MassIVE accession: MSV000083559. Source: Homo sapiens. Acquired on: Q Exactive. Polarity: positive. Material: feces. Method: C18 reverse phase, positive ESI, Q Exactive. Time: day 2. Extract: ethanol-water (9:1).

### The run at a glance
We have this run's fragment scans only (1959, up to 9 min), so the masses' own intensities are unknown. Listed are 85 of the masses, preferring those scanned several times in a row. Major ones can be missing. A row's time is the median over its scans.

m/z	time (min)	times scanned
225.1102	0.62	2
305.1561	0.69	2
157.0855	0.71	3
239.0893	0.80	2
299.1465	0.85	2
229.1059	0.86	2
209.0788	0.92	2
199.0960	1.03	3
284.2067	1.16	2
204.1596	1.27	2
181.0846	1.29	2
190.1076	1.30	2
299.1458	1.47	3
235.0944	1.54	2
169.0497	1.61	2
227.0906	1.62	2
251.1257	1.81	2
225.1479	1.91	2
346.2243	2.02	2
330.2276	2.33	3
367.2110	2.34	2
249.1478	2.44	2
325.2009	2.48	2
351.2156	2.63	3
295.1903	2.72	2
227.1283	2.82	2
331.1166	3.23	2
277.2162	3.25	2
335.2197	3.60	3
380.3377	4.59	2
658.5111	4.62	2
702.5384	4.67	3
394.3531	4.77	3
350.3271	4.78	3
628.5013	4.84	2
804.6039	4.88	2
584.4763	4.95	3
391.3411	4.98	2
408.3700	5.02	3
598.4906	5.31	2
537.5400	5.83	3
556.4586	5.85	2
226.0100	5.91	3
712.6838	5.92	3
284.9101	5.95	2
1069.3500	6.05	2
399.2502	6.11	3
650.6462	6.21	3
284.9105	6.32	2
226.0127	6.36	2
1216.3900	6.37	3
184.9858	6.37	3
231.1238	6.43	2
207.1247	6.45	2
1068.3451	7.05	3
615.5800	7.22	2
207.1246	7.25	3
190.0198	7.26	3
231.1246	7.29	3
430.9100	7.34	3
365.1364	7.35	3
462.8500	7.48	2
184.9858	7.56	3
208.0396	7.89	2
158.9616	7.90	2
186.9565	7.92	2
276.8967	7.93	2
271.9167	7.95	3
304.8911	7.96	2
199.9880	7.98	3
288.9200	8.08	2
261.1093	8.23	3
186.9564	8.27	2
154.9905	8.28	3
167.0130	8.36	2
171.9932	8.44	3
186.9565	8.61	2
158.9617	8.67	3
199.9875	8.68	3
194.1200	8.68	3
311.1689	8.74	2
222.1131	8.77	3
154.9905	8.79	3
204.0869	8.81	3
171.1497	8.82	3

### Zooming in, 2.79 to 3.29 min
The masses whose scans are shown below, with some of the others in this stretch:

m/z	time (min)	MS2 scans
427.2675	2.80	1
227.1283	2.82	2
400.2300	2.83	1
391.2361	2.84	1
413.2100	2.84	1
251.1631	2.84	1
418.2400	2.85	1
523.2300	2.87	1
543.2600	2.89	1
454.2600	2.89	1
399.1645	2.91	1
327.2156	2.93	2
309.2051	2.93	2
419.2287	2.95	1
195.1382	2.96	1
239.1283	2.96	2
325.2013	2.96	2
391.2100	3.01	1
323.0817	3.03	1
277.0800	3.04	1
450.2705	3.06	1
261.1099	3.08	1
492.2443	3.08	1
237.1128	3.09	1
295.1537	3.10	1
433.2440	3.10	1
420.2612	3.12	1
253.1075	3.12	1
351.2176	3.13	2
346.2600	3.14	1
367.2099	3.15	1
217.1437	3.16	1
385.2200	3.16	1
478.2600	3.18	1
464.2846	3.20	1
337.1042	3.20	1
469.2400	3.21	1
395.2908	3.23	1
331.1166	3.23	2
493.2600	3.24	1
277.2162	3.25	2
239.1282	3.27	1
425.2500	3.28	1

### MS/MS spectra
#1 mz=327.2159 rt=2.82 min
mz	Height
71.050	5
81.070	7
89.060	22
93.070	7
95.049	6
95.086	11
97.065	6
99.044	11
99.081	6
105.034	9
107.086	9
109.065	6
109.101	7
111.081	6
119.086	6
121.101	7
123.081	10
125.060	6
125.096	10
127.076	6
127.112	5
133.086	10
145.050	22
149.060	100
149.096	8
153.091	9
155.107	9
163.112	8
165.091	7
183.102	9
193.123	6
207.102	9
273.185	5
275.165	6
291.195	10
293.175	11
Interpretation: C18H31O5+; most likely C18H30O5 as [M+H]+. No structure assigned.
Annotated peaks:
  m/z 293.175 C17H25O4+
  m/z 291.195 C18H27O3+ (loss of 2 H2O)
  m/z 275.165 C17H23O3+
  m/z 273.185 C18H25O2+ (loss of 3 H2O)
  m/z 193.123 C12H17O2+
  m/z 183.102 C10H15O3+
  m/z 165.091 C10H13O2+
  m/z 163.112 C11H15O+
  m/z 155.107 C9H15O2+
  m/z 153.091 C9H13O2+
  m/z 149.096 C10H13O+
  m/z 149.060 C9H9O2+
  m/z 145.050 C6H9O4+
  m/z 127.112 C8H15O+
  m/z 127.076 C7H11O2+
  m/z 125.096 C8H13O+
  m/z 125.060 C7H9O2+
  m/z 123.081 C8H11O+
  m/z 121.101 C9H13+
  m/z 119.086 C9H11+
  m/z 111.081 C7H11O+
  m/z 109.101 C8H13+
  m/z 109.065 C7H9O+
  m/z 107.086 C8H11+
  m/z 105.034 C7H5O+
  m/z 99.081 C6H11O+
  m/z 99.044 C5H7O2+
  m/z 97.065 C6H9O+
  m/z 95.086 C7H11+
  m/z 95.049 C6H7O+
  m/z 93.070 C7H9+
  m/z 81.070 C6H9+
  m/z 71.050 C4H7O+

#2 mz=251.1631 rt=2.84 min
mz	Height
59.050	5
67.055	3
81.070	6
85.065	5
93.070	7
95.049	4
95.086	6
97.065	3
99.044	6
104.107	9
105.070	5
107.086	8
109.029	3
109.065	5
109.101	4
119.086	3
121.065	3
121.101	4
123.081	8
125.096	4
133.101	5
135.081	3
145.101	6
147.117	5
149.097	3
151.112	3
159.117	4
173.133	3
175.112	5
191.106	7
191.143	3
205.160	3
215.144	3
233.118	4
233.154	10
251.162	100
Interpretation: Precursor loses H2O to 233.154, C2H4O2 to 191.143. By mass alone: 173.133 C13H17+, 159.117 C12H15+, 147.117 C11H15+, 145.101 C11H13+, 133.101 C10H13+, 121.101 C9H13+, 119.086 C9H11+, 109.101 C8H13+, 107.086 C8H11+, 105.070 C8H9+, 104.107 C5H14NO+, 95.086 C7H11+, 93.070 C7H9+, 81.070 C6H9+, 67.055 C5H7+, 59.050 C3H7O+. No formula scored well. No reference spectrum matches.

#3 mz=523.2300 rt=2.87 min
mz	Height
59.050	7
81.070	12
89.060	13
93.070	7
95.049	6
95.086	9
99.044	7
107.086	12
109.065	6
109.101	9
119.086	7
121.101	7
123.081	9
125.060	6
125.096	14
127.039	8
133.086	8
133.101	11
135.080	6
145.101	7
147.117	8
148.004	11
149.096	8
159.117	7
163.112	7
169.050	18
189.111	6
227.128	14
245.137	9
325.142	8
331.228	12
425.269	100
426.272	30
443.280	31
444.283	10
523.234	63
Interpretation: By mass alone: 159.117 C12H15+, 147.117 C11H15+, 145.101 C11H13+, 133.101 C10H13+, 121.101 C9H13+, 119.086 C9H11+, 109.101 C8H13+, 107.086 C8H11+, 95.086 C7H11+, 93.070 C7H9+, 89.060 C4H9O2+, 81.070 C6H9+, 59.050 C3H7O+. No formula scored well. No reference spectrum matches.

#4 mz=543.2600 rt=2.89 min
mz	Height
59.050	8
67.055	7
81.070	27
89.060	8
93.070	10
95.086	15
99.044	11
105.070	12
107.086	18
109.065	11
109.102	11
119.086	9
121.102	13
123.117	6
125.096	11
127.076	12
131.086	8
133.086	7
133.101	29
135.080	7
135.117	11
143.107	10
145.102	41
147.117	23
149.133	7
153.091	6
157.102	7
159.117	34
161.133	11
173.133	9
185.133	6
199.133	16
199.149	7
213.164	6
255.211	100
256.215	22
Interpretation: Tentative composition C27H43O9S+.
Annotated peaks:
  m/z 255.211 C19H27+
  m/z 213.164 C16H21+
  m/z 199.149 C15H19+
  m/z 199.133 C11H19O3+
  m/z 185.133 C14H17+
  m/z 173.133 C13H17+
  m/z 161.133 C12H17+
  m/z 159.117 C12H15+
  m/z 157.102 C12H13+
  m/z 153.091 C9H13O2+
  m/z 149.133 C11H17+
  m/z 147.117 C11H15+
  m/z 145.102 C11H13+
  m/z 143.107 C8H15O2+
  m/z 135.117 C10H15+
  m/z 135.080 C9H11O+
  m/z 133.101 C10H13+
  m/z 133.086 C6H13O3+
  m/z 131.086 C10H11+
  m/z 127.076 C7H11O2+
  m/z 125.096 C8H13O+
  m/z 123.117 C9H15+
  m/z 121.102 C9H13+
  m/z 119.086 C9H11+
  m/z 109.102 C8H13+
  m/z 109.065 C7H9O+
  m/z 107.086 C8H11+
  m/z 105.070 C8H9+
  m/z 99.044 C5H7O2+
  m/z 95.086 C7H11+
  m/z 93.070 C7H9+
  m/z 89.060 C4H9O2+
  m/z 81.070 C6H9+
  m/z 67.055 C5H7+
  m/z 59.050 C3H7O+

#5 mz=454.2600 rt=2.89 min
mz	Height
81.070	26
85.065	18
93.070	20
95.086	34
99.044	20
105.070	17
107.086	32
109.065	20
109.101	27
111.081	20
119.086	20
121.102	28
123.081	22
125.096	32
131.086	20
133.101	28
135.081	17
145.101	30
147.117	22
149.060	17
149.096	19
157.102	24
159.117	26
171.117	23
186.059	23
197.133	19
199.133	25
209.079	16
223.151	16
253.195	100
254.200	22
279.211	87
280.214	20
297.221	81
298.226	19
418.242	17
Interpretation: Tentative composition C24H40NO5S+. This scan alone may not settle the call.
Annotated peaks:
  m/z 418.242 C24H36NO3S+ (loss of 2 H2O)
  m/z 297.221 C21H29O+
  m/z 279.211 C21H27+
  m/z 253.195 C19H25+
  m/z 223.151 C14H23S+
  m/z 199.133 C11H19O3+
  m/z 197.133 C15H17+
  m/z 186.059 C8H12NO2S+
  m/z 171.117 C13H15+
  m/z 159.117 C12H15+
  m/z 157.102 C12H13+
  m/z 149.096 C10H13O+
  m/z 149.060 C9H9O2+
  m/z 147.117 C11H15+
  m/z 145.101 C11H13+
  m/z 135.081 C9H11O+
  m/z 133.101 C10H13+
  m/z 131.086 C10H11+
  m/z 125.096 C8H13O+
  m/z 123.081 C8H11O+
  m/z 121.102 C9H13+
  m/z 119.086 C9H11+
  m/z 111.081 C7H11O+
  m/z 109.101 C8H13+
  m/z 109.065 C7H9O+
  m/z 107.086 C8H11+
  m/z 105.070 C8H9+
  m/z 99.044 C5H7O2+
  m/z 95.086 C7H11+
  m/z 93.070 C7H9+
  m/z 85.065 C5H9O+
  m/z 81.070 C6H9+

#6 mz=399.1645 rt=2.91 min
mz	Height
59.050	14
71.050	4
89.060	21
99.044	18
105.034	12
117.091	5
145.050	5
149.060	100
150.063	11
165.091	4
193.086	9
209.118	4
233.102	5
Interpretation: Tentative composition C19H27O9+.
Annotated peaks:
  m/z 233.102 C10H17O6+
  m/z 209.118 C12H17O3+
  m/z 193.086 C11H13O3+
  m/z 165.091 C10H13O2+
  m/z 149.060 C9H9O2+
  m/z 145.050 C6H9O4+
  m/z 117.091 C6H13O2+
  m/z 105.034 C7H5O+
  m/z 99.044 C5H7O2+
  m/z 89.060 C4H9O2+
  m/z 71.050 C4H7O+
  m/z 59.050 C3H7O+

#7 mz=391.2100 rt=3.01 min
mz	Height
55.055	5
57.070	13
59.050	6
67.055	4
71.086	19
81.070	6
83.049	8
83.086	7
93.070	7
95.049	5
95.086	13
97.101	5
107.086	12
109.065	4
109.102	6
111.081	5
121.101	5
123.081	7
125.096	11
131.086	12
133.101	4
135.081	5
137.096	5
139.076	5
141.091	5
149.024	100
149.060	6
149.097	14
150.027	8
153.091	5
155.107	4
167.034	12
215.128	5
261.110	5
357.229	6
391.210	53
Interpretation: Tentative composition C20H32NaO6+.
Annotated peaks:
  m/z 391.210 C20H32NaO6+ precursor
  m/z 261.110 C13H18NaO4+
  m/z 215.128 C11H19O4+
  m/z 167.034 C8H7O4+
  m/z 155.107 C9H15O2+
  m/z 153.091 C9H13O2+
  m/z 149.097 C10H13O+
  m/z 149.060 C9H9O2+
  m/z 149.024 C8H5O3+
  m/z 141.091 C8H13O2+
  m/z 139.076 C8H11O2+
  m/z 137.096 C9H13O+
  m/z 135.081 C9H11O+
  m/z 133.101 C10H13+
  m/z 131.086 C10H11+
  m/z 125.096 C8H13O+
  m/z 123.081 C8H11O+
  m/z 121.101 C9H13+
  m/z 111.081 C7H11O+
  m/z 109.102 C8H13+
  m/z 109.065 C7H9O+
  m/z 107.086 C8H11+
  m/z 97.101 C7H13+
  m/z 95.086 C7H11+
  m/z 95.049 C6H7O+
  m/z 93.070 C7H9+
  m/z 83.086 C6H11+
  m/z 83.049 C5H7O+
  m/z 81.070 C6H9+
  m/z 71.086 C5H11+
  m/z 67.055 C5H7+
  m/z 59.050 C3H7O+
  m/z 57.070 C4H9+
  m/z 55.055 C4H7+

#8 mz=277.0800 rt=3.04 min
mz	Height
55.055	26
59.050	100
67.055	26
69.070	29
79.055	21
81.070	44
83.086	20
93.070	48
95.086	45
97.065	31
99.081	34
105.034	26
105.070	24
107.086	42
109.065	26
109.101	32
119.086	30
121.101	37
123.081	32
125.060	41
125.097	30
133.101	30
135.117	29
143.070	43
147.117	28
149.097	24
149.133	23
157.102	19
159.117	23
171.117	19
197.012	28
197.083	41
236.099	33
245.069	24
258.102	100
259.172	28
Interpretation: By mass alone: 95.086 C7H11+, 93.070 C7H9+, 83.086 C6H11+, 81.070 C6H9+, 79.055 C6H7+, 69.070 C5H9+, 67.055 C5H7+, 59.050 C3H7O+, 55.055 C4H7+. No formula scored well. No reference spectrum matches.

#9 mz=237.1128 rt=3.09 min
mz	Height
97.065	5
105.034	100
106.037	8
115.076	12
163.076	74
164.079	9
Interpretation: C13H17O4+; most likely C13H16O4 as [M+H]+. No structure assigned. This scan alone may not settle the call.
Annotated peaks:
  m/z 163.076 C10H11O2+ (loss of C3H6O2)
  m/z 115.076 C6H11O2+
  m/z 105.034 C7H5O+
  m/z 97.065 C6H9O+

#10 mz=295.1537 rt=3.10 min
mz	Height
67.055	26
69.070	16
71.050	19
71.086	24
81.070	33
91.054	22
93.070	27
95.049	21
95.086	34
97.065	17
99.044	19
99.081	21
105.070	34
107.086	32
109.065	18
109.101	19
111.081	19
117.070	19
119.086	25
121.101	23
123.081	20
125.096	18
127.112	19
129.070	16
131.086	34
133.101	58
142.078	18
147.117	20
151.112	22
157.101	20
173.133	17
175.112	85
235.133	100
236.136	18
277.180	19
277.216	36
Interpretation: Tentative composition C14H24NaO5+. Another ion of the same compound would help confirm this.
Annotated peaks:
  m/z 235.133 C14H19O3+
  m/z 175.112 C12H15O+
  m/z 173.133 C13H17+
  m/z 157.101 C12H13+
  m/z 151.112 C10H15O+
  m/z 147.117 C11H15+
  m/z 142.078 C11H10+•
  m/z 133.101 C10H13+
  m/z 131.086 C10H11+
  m/z 129.070 C10H9+
  m/z 127.112 C8H15O+
  m/z 125.096 C8H13O+
  m/z 123.081 C8H11O+
  m/z 121.101 C9H13+
  m/z 119.086 C9H11+
  m/z 117.070 C9H9+
  m/z 111.081 C7H11O+
  m/z 109.101 C8H13+
  m/z 109.065 C7H9O+
  m/z 107.086 C8H11+
  m/z 105.070 C8H9+
  m/z 99.081 C6H11O+
  m/z 99.044 C5H7O2+
  m/z 97.065 C6H9O+
  m/z 95.086 C7H11+
  m/z 95.049 C6H7O+
  m/z 93.070 C7H9+
  m/z 91.054 C7H7+
  m/z 81.070 C6H9+
  m/z 71.086 C5H11+
  m/z 71.050 C4H7O+
  m/z 69.070 C5H9+
  m/z 67.055 C5H7+

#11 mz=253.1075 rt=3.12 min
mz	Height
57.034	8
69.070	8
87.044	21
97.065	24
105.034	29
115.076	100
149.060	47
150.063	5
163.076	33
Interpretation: C13H17O5+; most likely C13H16O5 as [M+H]+. No structure assigned.
Annotated peaks:
  m/z 163.076 C10H11O2+ (loss of C3H6O3)
  m/z 149.060 C9H9O2+
  m/z 115.076 C6H11O2+
  m/z 105.034 C7H5O+
  m/z 97.065 C6H9O+
  m/z 87.044 C4H7O2+
  m/z 69.070 C5H9+
  m/z 57.034 C3H5O+

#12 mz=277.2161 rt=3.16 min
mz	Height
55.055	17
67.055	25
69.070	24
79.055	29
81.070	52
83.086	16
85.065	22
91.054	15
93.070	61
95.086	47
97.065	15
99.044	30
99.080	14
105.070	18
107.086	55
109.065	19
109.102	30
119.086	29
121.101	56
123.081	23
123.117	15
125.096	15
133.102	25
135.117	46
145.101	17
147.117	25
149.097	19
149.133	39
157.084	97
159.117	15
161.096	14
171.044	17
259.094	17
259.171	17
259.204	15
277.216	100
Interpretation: Ion formula C18H29O2+; adduct and structure open. Class: Fatty Acyls.
Annotated peaks:
  m/z 277.216 C18H29O2+ precursor
  m/z 259.204 C18H27O+ (loss of H2O)
  m/z 161.096 C11H13O+
  m/z 159.117 C12H15+
  m/z 149.133 C11H17+
  m/z 149.097 C10H13O+
  m/z 147.117 C11H15+
  m/z 145.101 C11H13+
  m/z 135.117 C10H15+
  m/z 133.102 C10H13+
  m/z 125.096 C8H13O+
  m/z 123.117 C9H15+
  m/z 123.081 C8H11O+
  m/z 121.101 C9H13+
  m/z 119.086 C9H11+
  m/z 109.102 C8H13+
  m/z 109.065 C7H9O+
  m/z 107.086 C8H11+
  m/z 105.070 C8H9+
  m/z 99.080 C6H11O+
  m/z 99.044 C5H7O2+
  m/z 97.065 C6H9O+
  m/z 95.086 C7H11+
  m/z 93.070 C7H9+
  m/z 91.054 C7H7+
  m/z 85.065 C5H9O+
  m/z 83.086 C6H11+
  m/z 81.070 C6H9+
  m/z 79.055 C6H7+
  m/z 69.070 C5H9+
  m/z 67.055 C5H7+
  m/z 55.055 C4H7+

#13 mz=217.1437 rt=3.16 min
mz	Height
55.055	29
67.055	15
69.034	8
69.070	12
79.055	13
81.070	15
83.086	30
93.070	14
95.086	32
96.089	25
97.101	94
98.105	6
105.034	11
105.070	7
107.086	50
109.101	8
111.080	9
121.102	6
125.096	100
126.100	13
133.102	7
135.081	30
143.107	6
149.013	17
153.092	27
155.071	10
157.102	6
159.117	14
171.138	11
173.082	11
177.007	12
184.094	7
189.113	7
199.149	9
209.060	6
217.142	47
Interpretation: Tentatively azelaic acid monoethyl ester, CCOC(=O)CCCCCCCC(=O)O (C11H20O4, [M+H]+).
Annotated peaks:
  m/z 217.142 C11H21O4+ precursor
  m/z 189.113 C9H17O4+ (loss of C2H4)
  m/z 173.082 C8H13O4+ (loss of C3H8)
  m/z 171.138 C10H19O2+ (loss of CH2O2)
  m/z 155.071 C8H11O3+
  m/z 153.092 C9H13O2+
  m/z 143.107 C8H15O2+ (loss of C3H6O2)
  m/z 135.081 C9H11O+
  m/z 133.102 C10H13+
  m/z 125.096 C8H13O+ (loss of C3H8O3)
  m/z 121.102 C9H13+
  m/z 111.080 C7H11O+
  m/z 109.101 C8H13+
  m/z 107.086 C8H11+
  m/z 105.070 C8H9+
  m/z 105.034 C7H5O+
  m/z 97.101 C7H13+
  m/z 95.086 C7H11+
  m/z 93.070 C7H9+
  m/z 83.086 C6H11+
  m/z 81.070 C6H9+
  m/z 79.055 C6H7+
  m/z 69.070 C5H9+
  m/z 69.034 C4H5O+
  m/z 67.055 C5H7+
  m/z 55.055 C4H7+
Candidates for C11H20O4 [M+H]+, with the chance of each:
  azelaic acid monoethyl ester, CCOC(=O)CCCCCCCC(=O)O (0.51)
  Undecanedioic acid, O=C(O)CCCCCCCCCC(=O)O (0.03)
  not listed (0.46)

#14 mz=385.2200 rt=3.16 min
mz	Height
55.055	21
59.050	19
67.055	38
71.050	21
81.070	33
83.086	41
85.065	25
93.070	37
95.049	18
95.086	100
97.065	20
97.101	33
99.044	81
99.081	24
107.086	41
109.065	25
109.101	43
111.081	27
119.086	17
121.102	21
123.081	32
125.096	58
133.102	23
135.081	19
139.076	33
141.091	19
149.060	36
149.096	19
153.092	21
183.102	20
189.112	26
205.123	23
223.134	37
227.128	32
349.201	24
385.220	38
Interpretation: Tentative composition C20H33O7+. Another ion of the same compound would help confirm this.
Annotated peaks:
  m/z 385.220 C20H33O7+ precursor
  m/z 349.201 C20H29O5+ (loss of 2 H2O)
  m/z 227.128 C12H19O4+
  m/z 223.134 C13H19O3+
  m/z 205.123 C13H17O2+
  m/z 189.112 C9H17O4+
  m/z 183.102 C10H15O3+
  m/z 153.092 C9H13O2+
  m/z 149.096 C10H13O+
  m/z 149.060 C9H9O2+
  m/z 141.091 C8H13O2+
  m/z 139.076 C8H11O2+
  m/z 135.081 C9H11O+
  m/z 133.102 C10H13+
  m/z 125.096 C8H13O+
  m/z 123.081 C8H11O+
  m/z 121.102 C9H13+
  m/z 119.086 C9H11+
  m/z 111.081 C7H11O+
  m/z 109.101 C8H13+
  m/z 109.065 C7H9O+
  m/z 107.086 C8H11+
  m/z 99.081 C6H11O+
  m/z 99.044 C5H7O2+
  m/z 97.101 C7H13+
  m/z 97.065 C6H9O+
  m/z 95.086 C7H11+
  m/z 95.049 C6H7O+
  m/z 93.070 C7H9+
  m/z 85.065 C5H9O+
  m/z 83.086 C6H11+
  m/z 81.070 C6H9+
  m/z 71.050 C4H7O+
  m/z 67.055 C5H7+
  m/z 59.050 C3H7O+
  m/z 55.055 C4H7+

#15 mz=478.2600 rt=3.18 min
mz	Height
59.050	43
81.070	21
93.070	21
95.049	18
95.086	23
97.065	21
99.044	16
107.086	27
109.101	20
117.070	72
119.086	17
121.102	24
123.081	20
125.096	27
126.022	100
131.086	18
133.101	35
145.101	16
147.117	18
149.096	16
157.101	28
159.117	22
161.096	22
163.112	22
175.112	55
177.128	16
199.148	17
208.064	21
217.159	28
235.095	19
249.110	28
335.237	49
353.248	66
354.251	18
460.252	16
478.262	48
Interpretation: C26H40NO5S+; most likely C26H39NO5S as [M+H]+. No structure assigned. Class: Steroids and steroid derivatives. This scan alone may not settle the call.
Annotated peaks:
  m/z 478.262 C26H40NO5S+ precursor
  m/z 460.252 C26H38NO4S+ (loss of H2O)
  m/z 353.248 C24H33O2+
  m/z 335.237 C24H31O+
  m/z 217.159 C15H21O+
  m/z 208.064 C7H14NO4S+
  m/z 199.148 C15H19+
  m/z 177.128 C12H17O+
  m/z 175.112 C12H15O+
  m/z 163.112 C11H15O+
  m/z 161.096 C11H13O+
  m/z 159.117 C12H15+
  m/z 157.101 C12H13+
  m/z 149.096 C10H13O+
  m/z 147.117 C11H15+
  m/z 145.101 C11H13+
  m/z 133.101 C10H13+
  m/z 131.086 C10H11+
  m/z 126.022 C2H8NO3S+
  m/z 125.096 C8H13O+
  m/z 123.081 C8H11O+
  m/z 121.102 C9H13+
  m/z 119.086 C9H11+
  m/z 117.070 C9H9+
  m/z 109.101 C8H13+
  m/z 107.086 C8H11+
  m/z 99.044 C5H7O2+
  m/z 97.065 C6H9O+
  m/z 95.086 C7H11+
  m/z 95.049 C6H7O+
  m/z 93.070 C7H9+
  m/z 81.070 C6H9+
  m/z 59.050 C3H7O+
Candidates, with the chance of each:
  CC(CCC(=O)NCCS(=O)(=O)O)C1CCC2C3C=CC4=CC(=O)CCC4(C)C3CCC12C as [M+H]+ (in silico) (0.14)
  CC(CCC(=O)NCCS(=O)(=O)O)C1CCC2C3C(O)CC4=CC(=O)CCC4(C)C3CCC12C as [M+H-H2O]+ (0.04)
  not listed (0.82)

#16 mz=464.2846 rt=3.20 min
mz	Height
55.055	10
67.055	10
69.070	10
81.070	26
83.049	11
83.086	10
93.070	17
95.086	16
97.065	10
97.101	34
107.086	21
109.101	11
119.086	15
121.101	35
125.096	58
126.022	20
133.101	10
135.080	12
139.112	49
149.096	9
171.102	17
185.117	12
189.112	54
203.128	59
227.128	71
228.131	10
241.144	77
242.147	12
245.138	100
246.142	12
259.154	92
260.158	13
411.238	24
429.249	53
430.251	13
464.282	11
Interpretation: Tentative composition C22H42NO9+.
Annotated peaks:
  m/z 464.282 C22H42NO9+ precursor
  m/z 429.249 C22H37O8+ (loss of H2O + NH3)
  m/z 411.238 C22H35O7+ (loss of 2 H2O + NH3)
  m/z 259.154 C13H23O5+
  m/z 245.138 C12H21O5+
  m/z 241.144 C13H21O4+
  m/z 227.128 C12H19O4+
  m/z 203.128 C10H19O4+
  m/z 189.112 C9H17O4+
  m/z 185.117 C10H17O3+
  m/z 171.102 C9H15O3+
  m/z 149.096 C10H13O+
  m/z 139.112 C9H15O+
  m/z 135.080 C9H11O+
  m/z 133.101 C10H13+
  m/z 125.096 C8H13O+
  m/z 121.101 C9H13+
  m/z 119.086 C9H11+
  m/z 109.101 C8H13+
  m/z 107.086 C8H11+
  m/z 97.101 C7H13+
  m/z 97.065 C6H9O+
  m/z 95.086 C7H11+
  m/z 93.070 C7H9+
  m/z 83.086 C6H11+
  m/z 83.049 C5H7O+
  m/z 81.070 C6H9+
  m/z 69.070 C5H9+
  m/z 67.055 C5H7+
  m/z 55.055 C4H7+

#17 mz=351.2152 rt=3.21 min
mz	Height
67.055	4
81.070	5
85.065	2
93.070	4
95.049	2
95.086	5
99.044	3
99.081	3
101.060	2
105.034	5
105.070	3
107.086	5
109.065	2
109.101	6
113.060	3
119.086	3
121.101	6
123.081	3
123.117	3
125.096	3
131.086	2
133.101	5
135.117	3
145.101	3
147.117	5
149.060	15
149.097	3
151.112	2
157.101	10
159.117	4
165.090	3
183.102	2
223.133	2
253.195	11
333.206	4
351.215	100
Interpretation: Tentative composition C20H31O5+. This scan alone may not settle the call.
Annotated peaks:
  m/z 351.215 C20H31O5+ precursor
  m/z 333.206 C20H29O4+ (loss of H2O)
  m/z 253.195 C19H25+
  m/z 223.133 C13H19O3+
  m/z 183.102 C10H15O3+
  m/z 159.117 C12H15+
  m/z 157.101 C12H13+
  m/z 151.112 C10H15O+
  m/z 149.097 C10H13O+
  m/z 149.060 C9H9O2+
  m/z 147.117 C11H15+
  m/z 145.101 C11H13+
  m/z 135.117 C10H15+
  m/z 133.101 C10H13+
  m/z 131.086 C10H11+
  m/z 125.096 C8H13O+
  m/z 123.117 C9H15+
  m/z 123.081 C8H11O+
  m/z 121.101 C9H13+
  m/z 119.086 C9H11+
  m/z 113.060 C6H9O2+
  m/z 109.101 C8H13+
  m/z 109.065 C7H9O+
  m/z 107.086 C8H11+
  m/z 105.070 C8H9+
  m/z 105.034 C7H5O+
  m/z 101.060 C5H9O2+
  m/z 99.081 C6H11O+
  m/z 99.044 C5H7O2+
  m/z 95.086 C7H11+
  m/z 95.049 C6H7O+
  m/z 93.070 C7H9+
  m/z 85.065 C5H9O+
  m/z 81.070 C6H9+
  m/z 67.055 C5H7+

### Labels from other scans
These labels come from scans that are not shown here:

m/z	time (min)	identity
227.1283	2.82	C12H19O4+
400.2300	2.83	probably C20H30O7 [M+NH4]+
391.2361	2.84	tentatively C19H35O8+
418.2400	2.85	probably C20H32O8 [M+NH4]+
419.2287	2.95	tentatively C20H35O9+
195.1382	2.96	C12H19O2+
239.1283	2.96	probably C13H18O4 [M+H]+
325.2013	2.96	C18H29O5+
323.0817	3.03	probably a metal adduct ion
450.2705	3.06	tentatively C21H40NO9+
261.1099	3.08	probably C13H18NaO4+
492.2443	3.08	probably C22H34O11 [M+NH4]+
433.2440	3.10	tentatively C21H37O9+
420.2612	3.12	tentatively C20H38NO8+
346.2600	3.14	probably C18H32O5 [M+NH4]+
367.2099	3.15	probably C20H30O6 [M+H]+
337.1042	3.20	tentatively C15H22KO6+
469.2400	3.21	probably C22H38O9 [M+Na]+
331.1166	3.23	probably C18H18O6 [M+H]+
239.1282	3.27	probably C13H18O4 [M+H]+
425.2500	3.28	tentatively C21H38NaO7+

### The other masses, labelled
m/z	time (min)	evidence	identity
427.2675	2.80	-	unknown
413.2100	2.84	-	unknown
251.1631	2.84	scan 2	unknown
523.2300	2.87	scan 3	unknown
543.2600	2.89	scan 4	tentatively C27H43O9S+
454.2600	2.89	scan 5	tentatively C24H40NO5S+
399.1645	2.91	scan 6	tentatively C19H27O9+
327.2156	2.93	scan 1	probably C18H30O5 [M+H]+
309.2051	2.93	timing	probably [M+H-H2O]+ of the molecule that gives 327.2156 (C18H30O5)
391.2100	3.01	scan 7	tentatively C20H32NaO6+
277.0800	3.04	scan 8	unknown
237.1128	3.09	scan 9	probably C13H16O4 [M+H]+
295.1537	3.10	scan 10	tentatively C14H24NaO5+
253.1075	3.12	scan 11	probably C13H16O5 [M+H]+
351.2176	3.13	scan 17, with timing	tentatively C20H31O5+, though it may just be [M+Na]+ of the molecule that gives 346.2600 (C18H32O5)
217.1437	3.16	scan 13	tentatively azelaic acid monoethyl ester, C11H20O4 [M+H]+
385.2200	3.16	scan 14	tentatively C20H33O7+
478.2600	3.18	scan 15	probably C26H39NO5S [M+H]+
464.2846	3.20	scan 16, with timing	probably [M+NH4]+ of the molecule that gives 469.2400 (C22H38O9)
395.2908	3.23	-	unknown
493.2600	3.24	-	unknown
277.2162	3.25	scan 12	C18H29O2+

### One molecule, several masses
- At 2.93 min, 2 masses probably come from one molecule, C18H30O5: 327.2156 [M+H]+ and 309.2051 [M+H-H2O]+.
- At 3.21 min, 2 masses probably come from one molecule, C22H38O9: 469.2400 [M+Na]+ and 464.2846 [M+NH4]+.